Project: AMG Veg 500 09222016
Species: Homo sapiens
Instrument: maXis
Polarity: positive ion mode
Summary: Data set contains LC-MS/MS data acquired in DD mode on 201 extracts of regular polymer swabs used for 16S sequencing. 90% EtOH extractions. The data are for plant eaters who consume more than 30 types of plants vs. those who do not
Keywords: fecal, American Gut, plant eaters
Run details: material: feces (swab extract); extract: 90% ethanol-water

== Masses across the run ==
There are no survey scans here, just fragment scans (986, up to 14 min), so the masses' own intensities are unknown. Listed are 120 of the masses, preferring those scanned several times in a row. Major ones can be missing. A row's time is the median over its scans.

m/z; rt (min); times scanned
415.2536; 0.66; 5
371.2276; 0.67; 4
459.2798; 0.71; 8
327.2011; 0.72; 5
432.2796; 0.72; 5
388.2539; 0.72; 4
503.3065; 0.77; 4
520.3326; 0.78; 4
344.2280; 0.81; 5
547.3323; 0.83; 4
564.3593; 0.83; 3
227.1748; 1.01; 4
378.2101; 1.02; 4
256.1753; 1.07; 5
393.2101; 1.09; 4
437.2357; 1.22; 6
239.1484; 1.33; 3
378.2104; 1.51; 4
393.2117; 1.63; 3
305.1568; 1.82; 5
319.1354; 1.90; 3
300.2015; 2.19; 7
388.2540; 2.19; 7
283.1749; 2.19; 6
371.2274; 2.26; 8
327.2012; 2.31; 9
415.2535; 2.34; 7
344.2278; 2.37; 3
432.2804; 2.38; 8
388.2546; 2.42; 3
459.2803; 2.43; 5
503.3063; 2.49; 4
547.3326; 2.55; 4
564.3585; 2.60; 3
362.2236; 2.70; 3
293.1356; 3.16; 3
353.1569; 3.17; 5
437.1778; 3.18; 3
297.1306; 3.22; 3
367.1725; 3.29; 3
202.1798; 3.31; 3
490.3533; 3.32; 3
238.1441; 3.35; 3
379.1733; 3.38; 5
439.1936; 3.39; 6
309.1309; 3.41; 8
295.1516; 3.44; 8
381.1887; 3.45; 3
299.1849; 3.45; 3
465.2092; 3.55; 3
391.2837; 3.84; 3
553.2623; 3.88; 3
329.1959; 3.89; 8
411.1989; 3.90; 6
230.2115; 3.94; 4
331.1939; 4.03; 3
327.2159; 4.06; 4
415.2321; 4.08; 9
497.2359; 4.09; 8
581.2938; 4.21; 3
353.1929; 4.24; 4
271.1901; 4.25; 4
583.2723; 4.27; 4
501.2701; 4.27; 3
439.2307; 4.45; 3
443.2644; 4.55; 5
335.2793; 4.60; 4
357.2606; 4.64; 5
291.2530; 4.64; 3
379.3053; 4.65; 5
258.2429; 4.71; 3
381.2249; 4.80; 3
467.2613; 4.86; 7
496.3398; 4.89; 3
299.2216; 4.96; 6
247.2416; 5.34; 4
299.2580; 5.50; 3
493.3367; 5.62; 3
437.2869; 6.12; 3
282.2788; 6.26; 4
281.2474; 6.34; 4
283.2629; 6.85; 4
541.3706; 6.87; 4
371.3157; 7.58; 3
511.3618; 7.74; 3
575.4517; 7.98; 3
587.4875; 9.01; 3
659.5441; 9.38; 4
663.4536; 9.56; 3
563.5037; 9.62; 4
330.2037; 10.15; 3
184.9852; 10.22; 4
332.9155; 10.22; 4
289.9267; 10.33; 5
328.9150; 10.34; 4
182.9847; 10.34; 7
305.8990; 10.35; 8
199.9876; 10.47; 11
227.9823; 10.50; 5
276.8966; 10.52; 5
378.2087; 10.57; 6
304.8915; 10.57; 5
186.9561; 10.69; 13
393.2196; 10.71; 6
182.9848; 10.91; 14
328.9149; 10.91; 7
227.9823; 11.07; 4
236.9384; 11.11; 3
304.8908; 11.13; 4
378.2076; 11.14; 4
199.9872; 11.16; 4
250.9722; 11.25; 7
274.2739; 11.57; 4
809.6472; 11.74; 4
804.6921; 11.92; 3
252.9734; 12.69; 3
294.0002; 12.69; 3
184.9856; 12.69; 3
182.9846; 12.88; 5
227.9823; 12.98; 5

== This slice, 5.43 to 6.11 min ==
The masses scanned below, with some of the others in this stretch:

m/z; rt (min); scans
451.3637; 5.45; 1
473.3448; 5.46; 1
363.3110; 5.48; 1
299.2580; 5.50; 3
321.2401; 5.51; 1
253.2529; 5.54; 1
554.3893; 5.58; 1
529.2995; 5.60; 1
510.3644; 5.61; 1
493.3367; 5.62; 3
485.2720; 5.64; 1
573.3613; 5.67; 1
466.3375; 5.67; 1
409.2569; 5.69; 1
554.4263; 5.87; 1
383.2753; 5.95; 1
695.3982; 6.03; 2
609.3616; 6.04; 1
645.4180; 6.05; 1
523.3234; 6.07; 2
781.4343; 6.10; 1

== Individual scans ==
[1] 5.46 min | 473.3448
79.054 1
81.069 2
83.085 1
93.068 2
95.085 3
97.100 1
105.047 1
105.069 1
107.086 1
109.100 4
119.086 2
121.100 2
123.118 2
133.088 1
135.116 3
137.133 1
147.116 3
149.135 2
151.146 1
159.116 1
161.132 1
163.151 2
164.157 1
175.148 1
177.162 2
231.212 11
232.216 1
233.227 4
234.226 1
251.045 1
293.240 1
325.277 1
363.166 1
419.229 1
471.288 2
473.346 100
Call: Low-mass fragments fit 161.132 C12H17+, 159.116 C12H15+, 147.116 C11H15+, 135.116 C10H15+, 121.100 C9H13+, 109.100 C8H13+, 105.069 C8H9+, 97.100 C7H13+, 95.085 C7H11+, 83.085 C6H11+, 81.069 C6H9+, 79.054 C6H7+.

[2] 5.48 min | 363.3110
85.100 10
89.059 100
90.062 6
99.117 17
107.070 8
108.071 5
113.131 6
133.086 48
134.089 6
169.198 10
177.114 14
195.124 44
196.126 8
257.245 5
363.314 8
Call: [M+H]+ of C20H42O5; a weak lead is 3,6,9,12-Tetraoxatetracosan-1-ol, CCCCCCCCCCCCOCCOCCOCCOCCO or something close to it.
Ranked candidates for C20H42O5 [M+H]+:
  40% 3,6,9,12-Tetraoxatetracosan-1-ol, CCCCCCCCCCCCOCCOCCOCCOCCO
  60% not listed
Peak assignments:
  85.100 = C6H13+
  99.117 = C7H15+
  107.070 = C4H11O3+
  113.131 = C8H17+
  257.245 = C16H33O2+ (C4H10O3 lost)

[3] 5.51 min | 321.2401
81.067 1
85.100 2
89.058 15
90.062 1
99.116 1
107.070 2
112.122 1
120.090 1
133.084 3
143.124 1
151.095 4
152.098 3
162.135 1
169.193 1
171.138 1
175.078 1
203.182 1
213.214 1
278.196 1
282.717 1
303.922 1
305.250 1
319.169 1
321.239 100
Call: Ion formula probably C18H34NaO3+. This ion alone may not settle the call.

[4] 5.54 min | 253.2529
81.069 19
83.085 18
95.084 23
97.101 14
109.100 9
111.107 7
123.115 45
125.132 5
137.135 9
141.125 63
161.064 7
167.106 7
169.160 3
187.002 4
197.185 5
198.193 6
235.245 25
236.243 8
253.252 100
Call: Low-mass fragments fit 125.132 C9H17+, 109.100 C8H13+, 97.101 C7H13+, 95.084 C7H11+, 83.085 C6H11+, 81.069 C6H9+.

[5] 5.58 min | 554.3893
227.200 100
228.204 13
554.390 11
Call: Likely formula C27H52O10 ([M+NH4]+, ion C27H56NO10+).
Peak assignments:
  227.200 = C14H27O2+
  554.390 = C27H56NO10+ precursor

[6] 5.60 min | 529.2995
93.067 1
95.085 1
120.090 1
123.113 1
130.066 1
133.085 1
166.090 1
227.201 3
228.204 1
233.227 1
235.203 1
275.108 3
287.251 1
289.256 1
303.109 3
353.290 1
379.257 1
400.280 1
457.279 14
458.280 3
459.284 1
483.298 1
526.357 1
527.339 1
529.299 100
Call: Low-mass fragments fit 133.085 C6H13O3+, 95.085 C7H11+.

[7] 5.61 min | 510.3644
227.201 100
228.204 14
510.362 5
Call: Likely formula C25H48O9 ([M+NH4]+, ion C25H52NO9+).
Ranked candidates for C25H48O9 [M+NH4]+:
  47% CCCCCCCCCCCC(=O)OCCOCCOCCOCCOCCOCCC(=O)O
  17% CCCCCCCCCCCC(=O)OCCOCCOCCOCCOCCOCC(=O)OC
  36% not listed
Peak assignments:
  227.201 = C14H27O2+
  510.362 = C25H52NO9+ precursor

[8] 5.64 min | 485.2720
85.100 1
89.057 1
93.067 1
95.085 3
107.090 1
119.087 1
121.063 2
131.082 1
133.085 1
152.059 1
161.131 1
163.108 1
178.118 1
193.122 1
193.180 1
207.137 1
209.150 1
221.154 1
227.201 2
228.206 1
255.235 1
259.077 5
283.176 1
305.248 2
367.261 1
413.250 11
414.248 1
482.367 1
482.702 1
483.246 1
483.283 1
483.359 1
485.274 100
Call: Low-mass fragments fit 161.131 C12H17+, 95.085 C7H11+.

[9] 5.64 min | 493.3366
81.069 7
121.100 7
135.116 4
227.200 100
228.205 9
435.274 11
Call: Elutes with scan 7, and the two masses fit one molecule, C25H48O9, as [M+NH4]+ there and [M+H]+ here. That would make the ion C25H49O9+.
Ranked candidates for C25H48O9 [M+H]+:
  34% CCCCCCCCCCCC(=O)OCCOCCOCCOCCOCCOCCC(=O)O
  15% CCCCCCCCCCCC(=O)OCCOCCOCCOCCOCCOCC(=O)OC
  51% not listed
Peak assignments:
  81.069 = C6H9+
  121.100 = C9H13+
  135.116 = C10H15+
  227.200 = C14H27O2+

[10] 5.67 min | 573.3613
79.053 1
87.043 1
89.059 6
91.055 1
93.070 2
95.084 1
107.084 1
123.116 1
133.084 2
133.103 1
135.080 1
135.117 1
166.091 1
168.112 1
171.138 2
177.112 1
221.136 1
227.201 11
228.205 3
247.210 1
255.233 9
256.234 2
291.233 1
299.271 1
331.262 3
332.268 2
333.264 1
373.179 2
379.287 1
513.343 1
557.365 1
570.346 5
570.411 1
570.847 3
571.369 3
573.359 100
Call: Low-mass fragments fit 168.112 C8H14N3O+, 135.080 C9H11O+, 123.116 C9H15+, 107.084 C8H11+, 95.084 C7H11+, 93.070 C7H9+, 89.059 C4H9O2+, 87.043 C4H7O2+. Possible markers: 89.059 (polyethylene glycol unit).

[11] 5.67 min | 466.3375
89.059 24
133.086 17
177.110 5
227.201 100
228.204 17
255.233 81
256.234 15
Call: Low-mass fragments fit 133.086 C6H13O3+, 89.059 C4H9O2+. Possible markers: 133.086 (polyethylene glycol unit), 89.059 (polyethylene glycol unit).

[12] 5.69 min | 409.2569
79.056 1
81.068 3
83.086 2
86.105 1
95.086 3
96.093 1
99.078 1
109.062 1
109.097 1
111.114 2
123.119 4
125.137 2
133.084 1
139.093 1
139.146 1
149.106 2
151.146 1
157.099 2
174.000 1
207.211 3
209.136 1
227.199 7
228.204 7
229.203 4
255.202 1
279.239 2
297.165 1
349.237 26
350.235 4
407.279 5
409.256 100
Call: Ion formula probably C23H37O6+.
Peak assignments:
  83.086 = C6H11+
  95.086 = C7H11+
  207.211 = C15H27+
  209.136 = C9H21O5+
  227.199 = C14H27O2+ (C9H10O4 lost)
  349.237 = C21H33O4+ (C2H4O2 lost)
  409.256 = C23H37O6+ precursor

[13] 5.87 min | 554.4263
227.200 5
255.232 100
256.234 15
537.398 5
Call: Likely CCCCCCCCCCCCCC(=O)OCCOCCOCCOCCOCCOCCOCCO or a close isomer (C28H56O9, [M+NH4]+).
Peak assignments:
  227.200 = C14H27O2+
  255.232 = C16H31O2+
  537.398 = C28H57O9+ (NH3 lost)

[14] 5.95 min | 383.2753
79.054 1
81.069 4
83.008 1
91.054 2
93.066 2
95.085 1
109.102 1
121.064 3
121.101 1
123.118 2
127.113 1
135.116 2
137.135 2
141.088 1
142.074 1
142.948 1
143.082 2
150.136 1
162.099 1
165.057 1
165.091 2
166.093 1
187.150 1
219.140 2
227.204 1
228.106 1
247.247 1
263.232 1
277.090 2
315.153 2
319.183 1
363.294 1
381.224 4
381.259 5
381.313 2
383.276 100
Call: Low-mass fragments fit 135.116 C10H15+, 121.101 C9H13+, 121.064 C8H9O+, 95.085 C7H11+, 91.054 C7H7+, 81.069 C6H9+, 79.054 C6H7+. Possible markers: 91.054 (benzyl or tropylium).

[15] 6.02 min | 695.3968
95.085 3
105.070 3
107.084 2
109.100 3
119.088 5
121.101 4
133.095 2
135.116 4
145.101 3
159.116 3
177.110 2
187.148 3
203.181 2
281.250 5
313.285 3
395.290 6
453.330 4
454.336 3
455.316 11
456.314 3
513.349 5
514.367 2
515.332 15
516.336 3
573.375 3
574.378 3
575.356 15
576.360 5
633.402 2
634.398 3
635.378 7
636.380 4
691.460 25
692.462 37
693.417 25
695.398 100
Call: Precursor loses C6H12O6 to 515.332. Low-mass fragments fit 159.116 C12H15+, 145.101 C11H13+, 135.116 C10H15+, 121.101 C9H13+, 107.084 C8H11+, 95.085 C7H11+.

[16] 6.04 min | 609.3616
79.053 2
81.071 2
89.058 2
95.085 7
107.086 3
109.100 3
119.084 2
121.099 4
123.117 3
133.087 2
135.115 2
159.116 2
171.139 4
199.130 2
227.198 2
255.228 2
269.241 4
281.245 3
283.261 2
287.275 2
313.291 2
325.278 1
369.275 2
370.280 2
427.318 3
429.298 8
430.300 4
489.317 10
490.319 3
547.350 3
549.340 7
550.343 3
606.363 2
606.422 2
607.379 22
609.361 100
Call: Precursor loses C2H4O2 to 549.340, C6H12O6 to 429.298. Low-mass fragments fit 159.116 C12H15+, 123.117 C9H15+, 109.100 C8H13+, 107.086 C8H11+, 95.085 C7H11+, 79.053 C6H7+.

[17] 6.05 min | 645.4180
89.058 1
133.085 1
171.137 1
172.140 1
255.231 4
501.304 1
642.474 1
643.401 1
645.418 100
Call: [M+Na]+ of C32H62O11; a weak lead is CCCCCCCC(=O)OCCOCCOCCOCCOCCOCCOCCOCCOC(=O)CCCCCCC or something close to it. Likely class: Fatty Acyls.
Ranked candidates for C32H62O11 [M+Na]+:
  30% CCCCCCCC(=O)OCCOCCOCCOCCOCCOCCOCCOCCOC(=O)CCCCCCC
  25% CCCCC(CC)C(=O)OCCOCCOCCOCCOCCOCCOCCOCCOC(=O)C(CC)CCCC
  7% CCCCCCCC(=O)OCCOCCOCCOCCOCCOCCOCCOCCOC(=O)C(CC)CCCC
  38% not listed
Peak assignments:
  89.058 = C4H9O2+
  133.085 = C6H13O3+
  171.137 = C10H19O2+
  255.231 = C16H31O2+
  645.418 = C32H62NaO11+ precursor

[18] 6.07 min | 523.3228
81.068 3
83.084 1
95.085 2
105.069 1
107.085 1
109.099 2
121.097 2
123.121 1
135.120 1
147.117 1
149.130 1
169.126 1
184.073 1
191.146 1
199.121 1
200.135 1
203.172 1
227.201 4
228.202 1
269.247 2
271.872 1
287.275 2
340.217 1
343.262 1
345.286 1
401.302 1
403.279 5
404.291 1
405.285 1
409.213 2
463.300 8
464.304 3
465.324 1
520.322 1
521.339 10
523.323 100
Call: Ion formula probably C27H48NaO8+. This scan alone may not settle the call.

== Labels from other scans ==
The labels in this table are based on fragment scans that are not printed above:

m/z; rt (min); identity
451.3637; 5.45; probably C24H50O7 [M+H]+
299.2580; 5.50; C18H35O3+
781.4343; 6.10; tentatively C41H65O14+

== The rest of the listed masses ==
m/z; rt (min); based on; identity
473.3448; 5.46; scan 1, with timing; probably [M+Na]+ of the molecule that gives 451.3637 (C24H50O7)
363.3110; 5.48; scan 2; tentatively 3,6,9,12-Tetraoxatetracosan-1-ol or an isomer, C20H42O5 [M+H]+, usually a lab contaminant
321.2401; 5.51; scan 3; tentatively C18H34NaO3+
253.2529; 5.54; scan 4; unknown
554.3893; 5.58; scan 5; probably C27H52O10 [M+NH4]+
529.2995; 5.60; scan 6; unknown
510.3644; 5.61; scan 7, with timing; probably [M+NH4]+ of the molecule that gives 493.3367 (C25H48O9)
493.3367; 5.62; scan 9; probably C25H48O9 [M+H]+
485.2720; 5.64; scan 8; unknown
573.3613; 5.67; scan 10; unknown
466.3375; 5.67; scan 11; unknown
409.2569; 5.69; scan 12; tentatively C23H37O6+
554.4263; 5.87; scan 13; likely CCCCCCCCCCCCCC(=O)OCCOCCOCCOCCOCCOCCOCCO or an isomer, C28H56O9 [M+NH4]+, usually a lab contaminant
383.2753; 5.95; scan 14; unknown
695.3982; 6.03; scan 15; unknown
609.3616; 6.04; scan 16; unknown
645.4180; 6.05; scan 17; tentatively CCCCCCCC(=O)OCCOCCOCCOCCOCCOCCOCCOCCOC(=O)CCCCCCC or an isomer, C32H62O11 [M+Na]+, usually a lab contaminant
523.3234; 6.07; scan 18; tentatively C27H48NaO8+

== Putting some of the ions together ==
- At 5.45 min, 2 masses probably come from one molecule, C24H50O7: 451.3637 [M+H]+ and 473.3448 [M+Na]+.
- At 5.62 min, 2 masses probably come from one molecule, C25H48O9: 493.3367 [M+H]+ and 510.3644 [M+NH4]+.